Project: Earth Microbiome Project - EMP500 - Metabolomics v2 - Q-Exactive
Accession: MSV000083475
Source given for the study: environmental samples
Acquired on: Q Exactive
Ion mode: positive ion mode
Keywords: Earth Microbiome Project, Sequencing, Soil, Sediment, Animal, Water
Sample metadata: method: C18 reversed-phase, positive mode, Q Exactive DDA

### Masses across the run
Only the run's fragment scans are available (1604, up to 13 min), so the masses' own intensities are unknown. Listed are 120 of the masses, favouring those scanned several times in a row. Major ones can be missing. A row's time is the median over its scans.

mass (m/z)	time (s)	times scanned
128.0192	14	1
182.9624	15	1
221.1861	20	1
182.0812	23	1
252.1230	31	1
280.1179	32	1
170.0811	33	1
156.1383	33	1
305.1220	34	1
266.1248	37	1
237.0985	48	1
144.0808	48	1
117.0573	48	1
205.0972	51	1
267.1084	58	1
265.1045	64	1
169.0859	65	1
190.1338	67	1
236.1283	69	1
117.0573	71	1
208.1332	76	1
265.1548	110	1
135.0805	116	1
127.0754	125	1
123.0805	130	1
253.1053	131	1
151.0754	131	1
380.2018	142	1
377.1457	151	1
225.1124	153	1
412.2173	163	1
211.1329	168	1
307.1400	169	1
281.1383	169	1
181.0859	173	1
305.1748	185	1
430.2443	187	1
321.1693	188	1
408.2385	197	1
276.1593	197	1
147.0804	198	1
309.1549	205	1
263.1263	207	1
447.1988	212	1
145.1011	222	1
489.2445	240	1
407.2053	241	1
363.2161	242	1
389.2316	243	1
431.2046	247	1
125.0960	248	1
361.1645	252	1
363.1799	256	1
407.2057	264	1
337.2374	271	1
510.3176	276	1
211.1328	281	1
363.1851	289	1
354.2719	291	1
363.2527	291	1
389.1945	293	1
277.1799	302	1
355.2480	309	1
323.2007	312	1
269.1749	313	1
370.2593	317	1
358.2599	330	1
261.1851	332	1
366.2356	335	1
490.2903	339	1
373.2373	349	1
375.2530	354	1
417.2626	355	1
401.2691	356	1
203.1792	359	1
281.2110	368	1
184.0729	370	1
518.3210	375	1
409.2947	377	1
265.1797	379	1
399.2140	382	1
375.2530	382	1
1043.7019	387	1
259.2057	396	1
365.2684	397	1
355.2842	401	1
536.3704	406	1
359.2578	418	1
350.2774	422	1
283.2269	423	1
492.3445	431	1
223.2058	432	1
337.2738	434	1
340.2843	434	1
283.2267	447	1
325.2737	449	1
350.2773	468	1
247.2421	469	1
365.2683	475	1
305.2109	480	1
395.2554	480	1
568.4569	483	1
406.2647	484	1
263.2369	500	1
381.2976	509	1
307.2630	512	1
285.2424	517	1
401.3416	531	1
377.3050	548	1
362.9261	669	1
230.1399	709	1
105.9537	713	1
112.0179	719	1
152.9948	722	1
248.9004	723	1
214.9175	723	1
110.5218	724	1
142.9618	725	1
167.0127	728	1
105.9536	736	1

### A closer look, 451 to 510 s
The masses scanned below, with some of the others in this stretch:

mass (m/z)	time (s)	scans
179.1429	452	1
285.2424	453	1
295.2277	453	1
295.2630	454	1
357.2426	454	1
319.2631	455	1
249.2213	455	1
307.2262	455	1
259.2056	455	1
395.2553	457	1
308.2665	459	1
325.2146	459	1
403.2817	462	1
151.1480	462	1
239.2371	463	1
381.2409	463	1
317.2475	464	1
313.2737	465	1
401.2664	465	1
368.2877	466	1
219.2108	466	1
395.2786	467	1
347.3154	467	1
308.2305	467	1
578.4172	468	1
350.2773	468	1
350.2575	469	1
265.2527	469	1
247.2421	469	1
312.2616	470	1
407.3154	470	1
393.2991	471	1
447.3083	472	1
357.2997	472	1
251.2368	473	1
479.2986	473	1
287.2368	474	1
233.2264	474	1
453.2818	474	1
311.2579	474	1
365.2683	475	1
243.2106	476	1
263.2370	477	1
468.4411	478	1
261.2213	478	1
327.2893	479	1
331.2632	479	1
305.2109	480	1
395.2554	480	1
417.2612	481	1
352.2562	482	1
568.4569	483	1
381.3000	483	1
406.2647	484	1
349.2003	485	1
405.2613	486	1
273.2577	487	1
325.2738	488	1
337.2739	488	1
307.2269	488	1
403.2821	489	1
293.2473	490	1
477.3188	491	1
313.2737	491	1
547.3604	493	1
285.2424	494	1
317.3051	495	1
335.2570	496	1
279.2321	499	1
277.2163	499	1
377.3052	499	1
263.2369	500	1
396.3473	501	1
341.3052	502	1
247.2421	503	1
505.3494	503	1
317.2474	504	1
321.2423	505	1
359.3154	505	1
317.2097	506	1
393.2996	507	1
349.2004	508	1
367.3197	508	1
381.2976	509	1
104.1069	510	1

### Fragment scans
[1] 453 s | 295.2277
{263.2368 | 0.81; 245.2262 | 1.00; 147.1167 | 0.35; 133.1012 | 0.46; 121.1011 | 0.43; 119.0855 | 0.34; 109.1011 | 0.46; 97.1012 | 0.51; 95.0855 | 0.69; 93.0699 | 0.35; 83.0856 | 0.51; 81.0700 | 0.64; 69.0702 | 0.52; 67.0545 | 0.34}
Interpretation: The ion is C18H31O3+. (p = 1.00).
Fragment ions: 147.1167 = C11H15+ | 119.0855 = C9H11+ | 109.1011 = C8H13+ | 97.1012 = C7H13+ | 95.0855 = C7H11+ | 93.0699 = C7H9+ | 83.0856 = C6H11+ | 81.0700 = C6H9+ | 69.0702 = C5H9+ | 67.0545 = C5H7+

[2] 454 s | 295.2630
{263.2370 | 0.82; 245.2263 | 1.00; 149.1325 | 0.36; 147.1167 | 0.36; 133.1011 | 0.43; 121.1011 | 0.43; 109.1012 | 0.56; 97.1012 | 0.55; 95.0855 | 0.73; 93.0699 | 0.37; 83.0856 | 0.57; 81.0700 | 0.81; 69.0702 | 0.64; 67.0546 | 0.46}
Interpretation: A weak lead: FA 18:1;O methyl ester, C19H36O3, [M+H-H2O]+. (p = 0.66).
Fragment ions: 263.2370 = C18H31O+ | 245.2263 = C18H29+ | 149.1325 = C11H17+ | 147.1167 = C11H15+ | 109.1012 = C8H13+ | 97.1012 = C7H13+ | 95.0855 = C7H11+ | 93.0699 = C7H9+ | 83.0856 = C6H11+ | 81.0700 = C6H9+ | 69.0702 = C5H9+ | 67.0546 = C5H7+

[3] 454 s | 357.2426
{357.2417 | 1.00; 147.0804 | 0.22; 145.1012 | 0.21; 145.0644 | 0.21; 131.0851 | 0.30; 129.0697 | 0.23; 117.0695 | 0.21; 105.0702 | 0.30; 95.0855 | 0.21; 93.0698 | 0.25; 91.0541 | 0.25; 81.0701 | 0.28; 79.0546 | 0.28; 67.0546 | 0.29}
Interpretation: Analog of Canrenoic acid (CC12CCC(=O)C=C1C=CC1C2CCC2(C)C1CCC2(O)CCC(=O)O); mass difference -1.9793, +CH2 -O. That gives C23H32O3 ([M+H]+). The formula is firmer than the structure.
Fragment ions: 357.2417 = C23H33O3+ (precursor) | 147.0804 = C10H11O+ | 129.0697 = C10H9+ | 117.0695 = C9H9+ | 105.0702 = C8H9+ | 95.0855 = C7H11+ | 93.0698 = C7H9+ | 91.0541 = C7H7+ | 81.0701 = C6H9+ | 79.0546 = C6H7+ | 67.0546 = C5H7+

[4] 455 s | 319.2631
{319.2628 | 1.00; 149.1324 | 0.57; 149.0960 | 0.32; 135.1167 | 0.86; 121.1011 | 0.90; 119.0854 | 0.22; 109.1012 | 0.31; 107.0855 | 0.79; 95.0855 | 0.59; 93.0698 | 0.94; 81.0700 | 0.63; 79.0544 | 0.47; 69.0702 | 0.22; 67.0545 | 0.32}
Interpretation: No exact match. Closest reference: FA 18:3;O ([M+H-H2O]+ 277.2162), shifted by +42.0470 (+C3H6). Ion formula C21H35O2+. Most simply C3H6 more (longer chain), position undetermined.
Fragment ions: 319.2628 = C21H35O2+ (precursor) | 149.1324 = C11H17+ | 149.0960 = C10H13O+ | 135.1167 = C10H15+ | 119.0854 = C9H11+ | 109.1012 = C8H13+ | 107.0855 = C8H11+ | 95.0855 = C7H11+ | 93.0698 = C7H9+ | 81.0700 = C6H9+ | 79.0544 = C6H7+ | 69.0702 = C5H9+ | 67.0545 = C5H7+

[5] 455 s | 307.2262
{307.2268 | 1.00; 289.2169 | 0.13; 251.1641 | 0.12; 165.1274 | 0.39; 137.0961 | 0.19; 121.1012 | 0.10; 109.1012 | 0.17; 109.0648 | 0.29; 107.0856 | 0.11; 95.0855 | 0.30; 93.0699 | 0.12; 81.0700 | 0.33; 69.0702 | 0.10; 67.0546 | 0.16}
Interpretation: Level 3: related to FA 18:4, with +CH2O (+30.0106 Da). That gives C19H30O3 ([M+H]+). Treat the relationship as a lead only.
Fragment ions: 307.2268 = C19H31O3+ (precursor) | 289.2169 = C19H29O2+ | 251.1641 = C15H23O3+ | 165.1274 = C11H17O+ | 137.0961 = C9H13O+ | 109.1012 = C8H13+ | 109.0648 = C7H9O+ | 107.0856 = C8H11+ | 95.0855 = C7H11+ | 93.0699 = C7H9+ | 81.0700 = C6H9+ | 69.0702 = C5H9+ | 67.0546 = C5H7+

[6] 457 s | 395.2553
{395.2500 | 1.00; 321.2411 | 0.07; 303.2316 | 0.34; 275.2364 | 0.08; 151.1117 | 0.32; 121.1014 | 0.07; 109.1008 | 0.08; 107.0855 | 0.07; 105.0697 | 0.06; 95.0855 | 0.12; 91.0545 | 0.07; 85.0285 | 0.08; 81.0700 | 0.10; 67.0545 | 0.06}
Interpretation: Small ions: 151.1117 C10H15O+, 109.1008 C8H13+, 107.0855 C8H11+, 105.0697 C8H9+, 95.0855 C7H11+, 91.0545 C7H7+, 85.0285 C4H5O2+, 81.0700 C6H9+, 67.0545 C5H7+. Ranked ion formulas (unconfirmed): C24H36NaO3+, score 0.12. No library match.

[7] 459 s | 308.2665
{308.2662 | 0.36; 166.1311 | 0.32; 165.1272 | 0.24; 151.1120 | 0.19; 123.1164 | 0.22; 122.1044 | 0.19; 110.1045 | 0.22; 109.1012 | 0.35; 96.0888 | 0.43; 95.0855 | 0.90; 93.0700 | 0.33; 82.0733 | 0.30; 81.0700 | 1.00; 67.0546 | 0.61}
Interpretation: The ion is C20H35O2+. What was isolated is the M+1 isotope of that ion. (p = 0.98)

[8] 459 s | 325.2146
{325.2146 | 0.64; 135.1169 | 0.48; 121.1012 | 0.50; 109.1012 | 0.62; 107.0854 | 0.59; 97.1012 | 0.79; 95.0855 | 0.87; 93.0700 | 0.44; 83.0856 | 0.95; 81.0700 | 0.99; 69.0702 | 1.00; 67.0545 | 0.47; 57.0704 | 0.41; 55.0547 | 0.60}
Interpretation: Level 4: C20H30O2 | [M+Na]+.
Fragment ions: 325.2146 = C20H30NaO2+ (precursor) | 135.1169 = C10H15+ | 109.1012 = C8H13+ | 107.0854 = C8H11+ | 97.1012 = C7H13+ | 95.0855 = C7H11+ | 93.0700 = C7H9+ | 83.0856 = C6H11+ | 81.0700 = C6H9+ | 69.0702 = C5H9+ | 67.0545 = C5H7+ | 57.0704 = C4H9+ | 55.0547 = C4H7+

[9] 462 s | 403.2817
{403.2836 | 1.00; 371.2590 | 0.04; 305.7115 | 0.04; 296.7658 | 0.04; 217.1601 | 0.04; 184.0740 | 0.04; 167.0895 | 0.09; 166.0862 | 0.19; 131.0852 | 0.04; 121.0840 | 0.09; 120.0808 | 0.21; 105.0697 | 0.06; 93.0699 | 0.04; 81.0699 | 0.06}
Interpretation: Small ions: 120.0808 C8H10N+, 105.0697 C8H9+, 93.0699 C7H9+, 81.0699 C6H9+. Formula: undetermined. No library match.

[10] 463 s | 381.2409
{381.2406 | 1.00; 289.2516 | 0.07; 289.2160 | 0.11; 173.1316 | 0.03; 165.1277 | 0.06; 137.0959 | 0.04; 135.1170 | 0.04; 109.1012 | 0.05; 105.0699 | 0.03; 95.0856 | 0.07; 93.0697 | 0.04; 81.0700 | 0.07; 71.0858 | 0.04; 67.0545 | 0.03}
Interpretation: Tentative composition C25H33O3+. A better scan would help confirm this. (p = 0.72).
Fragment ions: 381.2406 = C25H33O3+ (precursor) | 289.2160 = C19H29O2+ | 173.1316 = C13H17+ | 165.1277 = C11H17O+ | 137.0959 = C9H13O+ | 135.1170 = C10H15+ | 109.1012 = C8H13+ | 105.0699 = C8H9+ | 95.0856 = C7H11+ | 93.0697 = C7H9+ | 81.0700 = C6H9+ | 71.0858 = C5H11+ | 67.0545 = C5H7+
Chance of each structure for C25H34O4 [M+H-H2O]+: 0.19 variabilin 50eV CID, CC(=CCCc1ccoc1)CCC=C(C)CCCC(C)C=C1OC(=O)C(C)=C1O | 0.81 other

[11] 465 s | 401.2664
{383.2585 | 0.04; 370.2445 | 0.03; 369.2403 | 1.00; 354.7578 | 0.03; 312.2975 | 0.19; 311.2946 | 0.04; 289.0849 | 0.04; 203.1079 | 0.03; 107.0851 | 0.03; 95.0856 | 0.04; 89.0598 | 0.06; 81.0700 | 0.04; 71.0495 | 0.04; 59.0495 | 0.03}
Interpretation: Tentative composition C23H38NaO4+. (p = 0.78).
Fragment ions: 369.2403 = C22H34NaO3+

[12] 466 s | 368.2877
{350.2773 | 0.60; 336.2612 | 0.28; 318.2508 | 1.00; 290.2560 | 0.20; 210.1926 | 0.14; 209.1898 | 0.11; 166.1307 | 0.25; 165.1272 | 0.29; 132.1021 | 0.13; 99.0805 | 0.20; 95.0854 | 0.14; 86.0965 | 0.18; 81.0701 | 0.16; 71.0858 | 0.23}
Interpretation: Neutral losses: H2O to 350.2773, CH4O to 336.2612. Small ions: 165.1272 C11H17O+, 132.1021 C6H14NO2+, 99.0805 C6H11O+, 95.0854 C7H11+, 86.0965 C5H12N+, 81.0701 C6H9+, 71.0858 C5H11+. Formula: undetermined. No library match.

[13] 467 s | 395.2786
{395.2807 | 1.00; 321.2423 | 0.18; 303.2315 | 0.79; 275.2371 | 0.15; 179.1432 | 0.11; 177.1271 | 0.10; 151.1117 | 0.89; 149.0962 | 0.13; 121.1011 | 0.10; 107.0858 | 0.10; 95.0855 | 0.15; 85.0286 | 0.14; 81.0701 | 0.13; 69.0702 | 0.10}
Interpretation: Ion C23H39O5+, likely [M+H]+ of C23H38O5; structure open. (p = 0.71).
Fragment ions: 395.2807 = C23H39O5+ (precursor) | 321.2423 = C20H33O3+ | 303.2315 = C20H31O2+ | 275.2371 = C19H31O+ | 179.1432 = C12H19O+ | 177.1271 = C12H17O+ | 151.1117 = C10H15O+ | 149.0962 = C10H13O+ | 107.0858 = C8H11+ | 95.0855 = C7H11+ | 85.0286 = C4H5O2+ | 81.0701 = C6H9+ | 69.0702 = C5H9+

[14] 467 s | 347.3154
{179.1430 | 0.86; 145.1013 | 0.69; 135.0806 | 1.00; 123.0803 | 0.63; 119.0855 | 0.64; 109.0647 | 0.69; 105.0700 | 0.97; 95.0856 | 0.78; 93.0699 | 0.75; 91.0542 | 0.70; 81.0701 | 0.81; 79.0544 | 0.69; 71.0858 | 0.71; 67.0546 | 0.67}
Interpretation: Ion C20H43O4+, likely [M+H]+ of C20H42O4; structure open. A better scan would help confirm this. (p = 0.90).
Fragment ions: 179.1430 = C12H19O+ | 123.0803 = C8H11O+ | 119.0855 = C9H11+ | 109.0647 = C7H9O+ | 105.0700 = C8H9+ | 95.0856 = C7H11+ | 93.0699 = C7H9+ | 91.0542 = C7H7+ | 81.0701 = C6H9+ | 79.0544 = C6H7+ | 71.0858 = C5H11+ | 67.0546 = C5H7+

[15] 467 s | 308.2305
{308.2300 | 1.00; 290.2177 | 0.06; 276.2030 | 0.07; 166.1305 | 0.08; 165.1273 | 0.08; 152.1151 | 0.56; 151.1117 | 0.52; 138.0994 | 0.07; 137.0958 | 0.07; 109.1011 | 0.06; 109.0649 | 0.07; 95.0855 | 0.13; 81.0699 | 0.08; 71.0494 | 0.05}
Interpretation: Neutral losses: CH4O to 276.2030. Small ions: 109.1011 C8H13+, 95.0855 C7H11+, 81.0699 C6H9+, 71.0494 C4H7O+. Formula: undetermined. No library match.

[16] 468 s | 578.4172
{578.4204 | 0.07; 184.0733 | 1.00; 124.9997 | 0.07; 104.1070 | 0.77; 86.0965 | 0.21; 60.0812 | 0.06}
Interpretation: Lipid: LPC 22:1 (C30H60NO7P, [M+H]+).
Fragment ions: 578.4204 = C30H61NO7P+ (precursor) | 184.0733 = C5H15NO4P+ | 124.9997 = C2H6O4P+ | 104.1070 = C5H14NO+ | 86.0965 = C5H12N+ | 60.0812 = C3H10N+

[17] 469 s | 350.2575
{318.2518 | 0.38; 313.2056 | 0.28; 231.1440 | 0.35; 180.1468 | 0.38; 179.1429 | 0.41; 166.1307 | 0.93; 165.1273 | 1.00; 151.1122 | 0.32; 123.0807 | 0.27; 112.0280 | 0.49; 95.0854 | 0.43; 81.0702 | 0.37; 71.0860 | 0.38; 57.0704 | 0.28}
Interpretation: Small ions: 123.0807 C8H11O+, 95.0854 C7H11+, 81.0702 C6H9+, 71.0860 C5H11+. Formula: undetermined. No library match.

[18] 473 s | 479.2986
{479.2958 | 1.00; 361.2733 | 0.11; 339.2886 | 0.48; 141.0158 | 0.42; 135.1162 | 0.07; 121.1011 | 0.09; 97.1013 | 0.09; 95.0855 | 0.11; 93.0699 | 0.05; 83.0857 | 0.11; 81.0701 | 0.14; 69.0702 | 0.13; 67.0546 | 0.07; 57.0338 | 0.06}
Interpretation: Small ions: 97.1013 C7H13+, 95.0855 C7H11+, 93.0699 C7H9+, 83.0857 C6H11+, 81.0701 C6H9+, 69.0702 C5H9+, 67.0546 C5H7+, 57.0338 C3H5O+. Ranked ion formulas (unconfirmed): C25H44NaO7+, score 0.19. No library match.

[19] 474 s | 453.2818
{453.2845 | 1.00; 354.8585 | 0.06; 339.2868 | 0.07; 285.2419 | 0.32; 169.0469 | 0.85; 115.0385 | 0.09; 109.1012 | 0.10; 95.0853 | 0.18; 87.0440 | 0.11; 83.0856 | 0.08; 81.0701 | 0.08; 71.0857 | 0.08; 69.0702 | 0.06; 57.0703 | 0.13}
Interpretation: Small ions: 115.0385 C5H7O3+, 109.1012 C8H13+, 95.0853 C7H11+, 87.0440 C4H7O2+, 83.0856 C6H11+, 81.0701 C6H9+, 71.0857 C5H11+, 69.0702 C5H9+, 57.0703 C4H9+. Ranked ion formulas (unconfirmed): C23H42NaO7+, score 0.34. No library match.

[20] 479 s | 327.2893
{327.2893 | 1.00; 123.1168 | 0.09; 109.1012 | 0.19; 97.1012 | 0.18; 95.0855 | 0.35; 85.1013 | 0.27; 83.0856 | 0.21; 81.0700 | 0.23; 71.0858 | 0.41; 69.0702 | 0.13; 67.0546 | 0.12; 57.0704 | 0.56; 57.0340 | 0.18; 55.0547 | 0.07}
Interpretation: [M+H-H2O]+ of MG 17:0, C20H40O4. (p = 0.94).
Fragment ions: 327.2893 = C20H39O3+ (precursor) | 123.1168 = C9H15+ | 109.1012 = C8H13+ | 97.1012 = C7H13+ | 95.0855 = C7H11+ | 85.1013 = C6H13+ | 83.0856 = C6H11+ | 81.0700 = C6H9+ | 71.0858 = C5H11+ | 69.0702 = C5H9+ | 67.0546 = C5H7+ | 57.0704 = C4H9+ | 57.0340 = C3H5O+ | 55.0547 = C4H7+

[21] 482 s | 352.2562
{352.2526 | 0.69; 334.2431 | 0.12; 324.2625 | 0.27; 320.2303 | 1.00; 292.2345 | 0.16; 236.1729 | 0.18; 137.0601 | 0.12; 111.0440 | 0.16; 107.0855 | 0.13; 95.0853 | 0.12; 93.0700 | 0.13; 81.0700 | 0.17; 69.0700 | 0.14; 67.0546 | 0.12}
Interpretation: Neutral losses: CH4O to 320.2303, C2H4O2 to 292.2345. Small ions: 137.0601 C8H9O2+, 111.0440 C6H7O2+, 107.0855 C8H11+, 95.0853 C7H11+, 93.0700 C7H9+, 81.0700 C6H9+, 69.0700 C5H9+, 67.0546 C5H7+. Formula: undetermined. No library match.

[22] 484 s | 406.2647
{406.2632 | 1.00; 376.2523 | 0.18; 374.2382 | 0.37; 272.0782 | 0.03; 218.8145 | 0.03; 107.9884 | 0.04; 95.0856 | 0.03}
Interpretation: Tentative composition C22H38NaO5+. What was isolated is the M+1 isotope of that ion.

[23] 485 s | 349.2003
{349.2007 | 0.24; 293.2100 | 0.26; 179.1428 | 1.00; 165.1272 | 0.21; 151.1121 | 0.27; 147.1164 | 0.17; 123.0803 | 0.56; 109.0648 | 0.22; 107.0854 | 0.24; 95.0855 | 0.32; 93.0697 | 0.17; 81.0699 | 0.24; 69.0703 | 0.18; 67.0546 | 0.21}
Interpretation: Ion C18H30NaO5+, likely [M+Na]+ of C18H30O5; structure open. (p = 0.72).
Fragment ions: 349.2007 = C18H30NaO5+ (precursor) | 179.1428 = C12H19O+ | 165.1272 = C11H17O+ | 151.1121 = C10H15O+ | 147.1164 = C11H15+ | 123.0803 = C8H11O+ | 109.0648 = C7H9O+ | 107.0854 = C8H11+ | 95.0855 = C7H11+ | 93.0697 = C7H9+ | 81.0699 = C6H9+ | 69.0703 = C5H9+ | 67.0546 = C5H7+

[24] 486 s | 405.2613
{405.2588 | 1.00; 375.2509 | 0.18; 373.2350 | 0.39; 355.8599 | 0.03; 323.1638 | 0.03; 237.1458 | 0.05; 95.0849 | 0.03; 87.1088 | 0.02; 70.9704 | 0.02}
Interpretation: The ion is C22H38NaO5+. (p = 0.90).
Fragment ions: 405.2588 = C22H38NaO5+ (precursor) | 375.2509 = C21H36NaO4+ | 373.2350 = C21H34NaO4+ | 237.1458 = C12H22NaO3+ | 95.0849 = C7H11+

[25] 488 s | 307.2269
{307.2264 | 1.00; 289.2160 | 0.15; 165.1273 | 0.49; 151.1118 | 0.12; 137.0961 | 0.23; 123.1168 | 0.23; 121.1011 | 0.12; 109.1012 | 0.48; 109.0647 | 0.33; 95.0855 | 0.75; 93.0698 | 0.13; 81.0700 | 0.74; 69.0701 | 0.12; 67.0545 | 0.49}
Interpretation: Level 3: related to FA 18:3, with +CO (+27.9949 Da). Likely C19H30O3, observed as [M+H]+. The link is tentative.
Fragment ions: 307.2264 = C19H31O3+ (precursor) | 289.2160 = C19H29O2+ | 165.1273 = C11H17O+ | 151.1118 = C10H15O+ | 137.0961 = C9H13O+ | 123.1168 = C9H15+ | 109.1012 = C8H13+ | 109.0647 = C7H9O+ | 95.0855 = C7H11+ | 93.0698 = C7H9+ | 81.0700 = C6H9+ | 69.0701 = C5H9+ | 67.0545 = C5H7+

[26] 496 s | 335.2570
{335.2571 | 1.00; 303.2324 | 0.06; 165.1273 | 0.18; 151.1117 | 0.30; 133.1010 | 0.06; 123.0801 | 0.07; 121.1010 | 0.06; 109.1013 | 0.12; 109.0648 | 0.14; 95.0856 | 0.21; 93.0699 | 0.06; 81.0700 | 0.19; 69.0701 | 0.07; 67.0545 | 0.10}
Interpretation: Level 3: related to FA 18:3 methyl ester, with +C2H2O (+42.0106 Da). So [M+H]+ of C21H34O3. The link is tentative.
Fragment ions: 335.2571 = C21H35O3+ (precursor) | 303.2324 = C20H31O2+ | 165.1273 = C11H17O+ | 151.1117 = C10H15O+ | 123.0801 = C8H11O+ | 109.1013 = C8H13+ | 109.0648 = C7H9O+ | 95.0856 = C7H11+ | 93.0699 = C7H9+ | 81.0700 = C6H9+ | 69.0701 = C5H9+ | 67.0545 = C5H7+

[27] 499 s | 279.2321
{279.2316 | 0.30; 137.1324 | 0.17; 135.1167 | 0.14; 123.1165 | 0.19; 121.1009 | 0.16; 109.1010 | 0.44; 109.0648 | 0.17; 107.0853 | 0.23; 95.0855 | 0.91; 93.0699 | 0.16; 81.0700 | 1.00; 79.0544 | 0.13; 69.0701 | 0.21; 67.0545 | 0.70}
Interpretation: The ion is C18H31O2+. (p = 1.00).
Fragment ions: 279.2316 = C18H31O2+ (precursor) | 137.1324 = C10H17+ | 135.1167 = C10H15+ | 123.1165 = C9H15+ | 109.1010 = C8H13+ | 109.0648 = C7H9O+ | 107.0853 = C8H11+ | 95.0855 = C7H11+ | 93.0699 = C7H9+ | 81.0700 = C6H9+ | 79.0544 = C6H7+ | 69.0701 = C5H9+ | 67.0545 = C5H7+

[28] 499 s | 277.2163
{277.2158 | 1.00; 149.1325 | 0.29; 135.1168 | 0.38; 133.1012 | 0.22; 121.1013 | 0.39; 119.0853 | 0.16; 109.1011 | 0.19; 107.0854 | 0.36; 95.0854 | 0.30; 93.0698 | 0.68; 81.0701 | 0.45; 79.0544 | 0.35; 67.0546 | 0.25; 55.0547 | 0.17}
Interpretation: The ion is C18H29O2+. (p = 1.00).
Fragment ions: 277.2158 = C18H29O2+ (precursor) | 149.1325 = C11H17+ | 135.1168 = C10H15+ | 119.0853 = C9H11+ | 109.1011 = C8H13+ | 107.0854 = C8H11+ | 95.0854 = C7H11+ | 93.0698 = C7H9+ | 81.0701 = C6H9+ | 79.0544 = C6H7+ | 67.0546 = C5H7+ | 55.0547 = C4H7+

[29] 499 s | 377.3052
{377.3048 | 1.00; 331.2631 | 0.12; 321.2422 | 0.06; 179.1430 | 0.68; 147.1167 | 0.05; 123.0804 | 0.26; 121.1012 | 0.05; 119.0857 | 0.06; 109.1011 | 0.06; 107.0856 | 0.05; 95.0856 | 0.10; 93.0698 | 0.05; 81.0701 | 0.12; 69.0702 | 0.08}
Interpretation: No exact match. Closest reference: FA 18:3;O2 ([M+H-H2O]+ 293.2111), shifted by +84.0939 (+C6H12). Ion formula C24H41O3+. The link is tentative.
Fragment ions: 377.3048 = C24H41O3+ (precursor) | 179.1430 = C12H19O+ | 147.1167 = C11H15+ | 123.0804 = C8H11O+ | 119.0857 = C9H11+ | 109.1011 = C8H13+ | 107.0856 = C8H11+ | 95.0856 = C7H11+ | 93.0698 = C7H9+ | 81.0701 = C6H9+ | 69.0702 = C5H9+

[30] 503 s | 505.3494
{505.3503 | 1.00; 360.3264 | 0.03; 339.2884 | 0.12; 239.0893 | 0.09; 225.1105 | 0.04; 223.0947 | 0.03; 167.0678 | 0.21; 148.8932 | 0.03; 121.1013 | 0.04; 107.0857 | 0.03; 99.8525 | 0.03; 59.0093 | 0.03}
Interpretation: Tentative composition C28H50NaO6+. Another ion of the same compound would help confirm this. (p = 0.70).
Fragment ions: 505.3503 = C28H50NaO6+ (precursor) | 339.2884 = C21H39O3+ | 239.0893 = C10H16NaO5+ | 225.1105 = C10H18NaO4+ | 223.0947 = C10H16NaO4+ | 167.0678 = C7H12NaO3+ | 107.0857 = C8H11+

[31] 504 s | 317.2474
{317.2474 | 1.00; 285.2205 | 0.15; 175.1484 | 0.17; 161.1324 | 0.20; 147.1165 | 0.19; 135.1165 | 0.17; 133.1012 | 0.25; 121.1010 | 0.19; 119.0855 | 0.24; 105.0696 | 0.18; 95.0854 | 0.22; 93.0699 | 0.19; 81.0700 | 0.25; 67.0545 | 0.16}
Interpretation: The ion is C21H33O2+. (p = 1.00).
Fragment ions: 317.2474 = C21H33O2+ (precursor) | 285.2205 = C20H29O+ | 175.1484 = C13H19+ | 161.1324 = C12H17+ | 147.1165 = C11H15+ | 135.1165 = C10H15+ | 119.0855 = C9H11+ | 105.0696 = C8H9+ | 95.0854 = C7H11+ | 93.0699 = C7H9+ | 81.0700 = C6H9+ | 67.0545 = C5H7+

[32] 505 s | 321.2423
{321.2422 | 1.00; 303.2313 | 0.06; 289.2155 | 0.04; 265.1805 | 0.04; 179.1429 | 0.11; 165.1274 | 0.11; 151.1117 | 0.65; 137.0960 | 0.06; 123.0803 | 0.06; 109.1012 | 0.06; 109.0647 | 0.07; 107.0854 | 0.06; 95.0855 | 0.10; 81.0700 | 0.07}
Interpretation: The ion is C20H33O3+. (p = 1.00).
Fragment ions: 321.2422 = C20H33O3+ (precursor) | 303.2313 = C20H31O2+ | 289.2155 = C19H29O2+ | 265.1805 = C16H25O3+ | 179.1429 = C12H19O+ | 165.1274 = C11H17O+ | 151.1117 = C10H15O+ | 137.0960 = C9H13O+ | 123.0803 = C8H11O+ | 109.1012 = C8H13+ | 109.0647 = C7H9O+ | 107.0854 = C8H11+ | 95.0855 = C7H11+ | 81.0700 = C6H9+

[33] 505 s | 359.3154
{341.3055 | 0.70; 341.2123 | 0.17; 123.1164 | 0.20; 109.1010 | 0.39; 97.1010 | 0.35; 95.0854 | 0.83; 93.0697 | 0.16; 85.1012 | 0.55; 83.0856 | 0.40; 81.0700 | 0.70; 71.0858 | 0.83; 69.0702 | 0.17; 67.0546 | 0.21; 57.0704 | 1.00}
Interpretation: [M+H]+ of MG 18:0, C21H42O4; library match, given at the level the spectrum supports.
Fragment ions: 341.3055 = C21H41O3+ | 123.1164 = C9H15+ | 109.1010 = C8H13+ | 97.1010 = C7H13+ | 95.0854 = C7H11+ | 93.0697 = C7H9+ | 85.1012 = C6H13+ | 83.0856 = C6H11+ | 81.0700 = C6H9+ | 71.0858 = C5H11+ | 69.0702 = C5H9+ | 67.0546 = C5H7+ | 57.0704 = C4H9+

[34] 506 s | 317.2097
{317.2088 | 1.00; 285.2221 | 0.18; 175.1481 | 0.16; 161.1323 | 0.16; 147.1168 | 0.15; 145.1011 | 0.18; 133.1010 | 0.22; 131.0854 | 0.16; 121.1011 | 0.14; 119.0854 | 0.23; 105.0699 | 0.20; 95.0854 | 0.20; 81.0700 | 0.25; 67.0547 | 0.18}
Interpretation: Small ions: 161.1323 C12H17+, 147.1168 C11H15+, 119.0854 C9H11+, 105.0699 C8H9+, 95.0854 C7H11+, 81.0700 C6H9+, 67.0547 C5H7+. Ranked ion formulas (unconfirmed): C18H30NaO3+, score 0.13. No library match.

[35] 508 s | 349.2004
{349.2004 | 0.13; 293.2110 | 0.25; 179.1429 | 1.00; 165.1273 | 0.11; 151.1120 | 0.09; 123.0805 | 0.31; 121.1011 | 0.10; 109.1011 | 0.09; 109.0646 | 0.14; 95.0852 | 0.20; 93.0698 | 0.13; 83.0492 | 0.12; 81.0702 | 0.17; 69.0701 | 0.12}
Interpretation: Tentative composition C20H29O5+. Possibly formed in the source. (p = 0.53).
Fragment ions: 349.2004 = C20H29O5+ (precursor) | 293.2110 = C18H29O3+ | 179.1429 = C12H19O+ | 165.1273 = C11H17O+ | 151.1120 = C10H15O+ | 123.0805 = C8H11O+ | 109.1011 = C8H13+ | 109.0646 = C7H9O+ | 95.0852 = C7H11+ | 93.0698 = C7H9+ | 83.0492 = C5H7O+ | 81.0702 = C6H9+ | 69.0701 = C5H9+

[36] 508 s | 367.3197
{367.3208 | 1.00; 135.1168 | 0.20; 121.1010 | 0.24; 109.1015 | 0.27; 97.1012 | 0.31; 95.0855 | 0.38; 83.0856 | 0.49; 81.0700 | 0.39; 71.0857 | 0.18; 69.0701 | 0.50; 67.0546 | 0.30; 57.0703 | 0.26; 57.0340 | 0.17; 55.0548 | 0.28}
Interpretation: [M+H-H2O]+ of MG 20:1, C23H44O4. (p = 0.93).
Fragment ions: 367.3208 = C23H43O3+ (precursor) | 135.1168 = C10H15+ | 109.1015 = C8H13+ | 97.1012 = C7H13+ | 95.0855 = C7H11+ | 83.0856 = C6H11+ | 81.0700 = C6H9+ | 71.0857 = C5H11+ | 69.0701 = C5H9+ | 67.0546 = C5H7+ | 57.0703 = C4H9+ | 57.0340 = C3H5O+ | 55.0548 = C4H7+

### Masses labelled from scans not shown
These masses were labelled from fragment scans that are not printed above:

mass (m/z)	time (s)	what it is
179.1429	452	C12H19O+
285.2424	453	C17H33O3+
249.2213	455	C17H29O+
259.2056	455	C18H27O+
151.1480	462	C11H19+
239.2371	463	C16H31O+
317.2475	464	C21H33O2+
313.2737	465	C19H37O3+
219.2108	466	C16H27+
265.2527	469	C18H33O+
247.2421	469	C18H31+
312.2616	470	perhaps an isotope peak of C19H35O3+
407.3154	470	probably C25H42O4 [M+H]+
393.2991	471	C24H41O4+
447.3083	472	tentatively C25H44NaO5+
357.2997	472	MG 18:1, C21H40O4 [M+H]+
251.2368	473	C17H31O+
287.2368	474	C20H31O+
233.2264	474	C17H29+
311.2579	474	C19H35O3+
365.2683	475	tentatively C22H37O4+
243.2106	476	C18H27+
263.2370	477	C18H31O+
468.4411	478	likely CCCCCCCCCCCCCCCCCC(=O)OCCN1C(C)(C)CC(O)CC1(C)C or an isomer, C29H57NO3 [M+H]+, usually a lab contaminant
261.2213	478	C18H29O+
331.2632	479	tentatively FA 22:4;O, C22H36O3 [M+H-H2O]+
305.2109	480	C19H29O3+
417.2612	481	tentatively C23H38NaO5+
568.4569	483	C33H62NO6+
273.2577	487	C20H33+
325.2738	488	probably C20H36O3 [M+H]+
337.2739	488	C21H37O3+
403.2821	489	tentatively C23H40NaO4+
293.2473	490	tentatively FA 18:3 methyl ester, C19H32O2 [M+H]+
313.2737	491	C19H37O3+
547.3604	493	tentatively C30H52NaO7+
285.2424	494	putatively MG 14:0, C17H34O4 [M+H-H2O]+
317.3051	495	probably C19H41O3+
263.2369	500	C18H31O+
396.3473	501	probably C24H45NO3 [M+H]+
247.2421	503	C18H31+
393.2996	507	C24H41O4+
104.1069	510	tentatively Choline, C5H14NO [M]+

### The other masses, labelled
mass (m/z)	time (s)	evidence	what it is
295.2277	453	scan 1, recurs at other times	C18H31O3+ (perhaps background, or a peak's tail)
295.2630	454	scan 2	tentatively FA 18:1;O methyl ester, C19H36O3 [M+H-H2O]+
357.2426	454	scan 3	probably C23H32O3 [M+H]+
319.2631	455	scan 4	C21H35O2+
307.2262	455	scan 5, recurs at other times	probably C19H30O3 [M+H]+ (perhaps background, or a peak's tail)
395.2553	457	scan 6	unknown
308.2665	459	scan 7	perhaps an isotope peak of C20H35O2+
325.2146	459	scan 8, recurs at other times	probably C20H30O2 [M+Na]+ (perhaps background, or a peak's tail)
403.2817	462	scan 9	unknown
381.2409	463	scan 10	tentatively C25H33O3+
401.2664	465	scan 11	tentatively C23H38NaO4+
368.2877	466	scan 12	unknown
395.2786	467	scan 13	probably C23H38O5 [M+H]+
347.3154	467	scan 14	probably C20H42O4 [M+H]+
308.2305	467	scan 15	unknown
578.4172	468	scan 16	LPC 22:1, C30H60NO7P [M+H]+
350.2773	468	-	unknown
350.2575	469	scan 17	unknown
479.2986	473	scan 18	unknown
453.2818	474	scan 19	unknown
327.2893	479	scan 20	MG 17:0, C20H40O4 [M+H-H2O]+
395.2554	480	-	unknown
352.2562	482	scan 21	unknown
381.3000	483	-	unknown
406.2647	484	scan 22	perhaps an isotope peak of C22H38NaO5+
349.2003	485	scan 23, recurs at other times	probably C18H30O5 [M+Na]+ (perhaps background, or a peak's tail)
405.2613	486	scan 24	C22H38NaO5+
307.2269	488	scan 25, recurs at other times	probably C19H30O3 [M+H]+ (perhaps background, or a peak's tail)
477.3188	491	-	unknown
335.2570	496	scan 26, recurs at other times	probably C21H34O3 [M+H]+ (perhaps background, or a peak's tail)
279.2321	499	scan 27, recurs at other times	C18H31O2+ (perhaps background, or a peak's tail)
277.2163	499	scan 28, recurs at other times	C18H29O2+ (perhaps background, or a peak's tail)
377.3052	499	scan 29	C24H41O3+
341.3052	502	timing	probably [M+H-H2O]+ of the molecule that gives 359.3154 (putatively MG 18:0)
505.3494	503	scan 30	tentatively C28H50NaO6+
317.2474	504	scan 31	C21H33O2+
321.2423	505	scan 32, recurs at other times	C20H33O3+ (perhaps background, or a peak's tail)
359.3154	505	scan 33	putatively MG 18:0, C21H42O4 [M+H]+
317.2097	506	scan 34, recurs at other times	unknown (perhaps background, or a peak's tail)
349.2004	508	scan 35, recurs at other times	tentatively C20H29O5+ (perhaps background, or a peak's tail)
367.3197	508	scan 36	MG 20:1, C23H44O4 [M+H-H2O]+
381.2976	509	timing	probably [M+Na]+ of the molecule that gives 359.3154 (putatively MG 18:0)

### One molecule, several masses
- At 505 s, 3 masses probably come from one molecule, putatively MG 18:0 (C21H42O4): 359.3154 [M+H]+, 381.2976 [M+Na]+ and 341.3052 [M+H-H2O]+.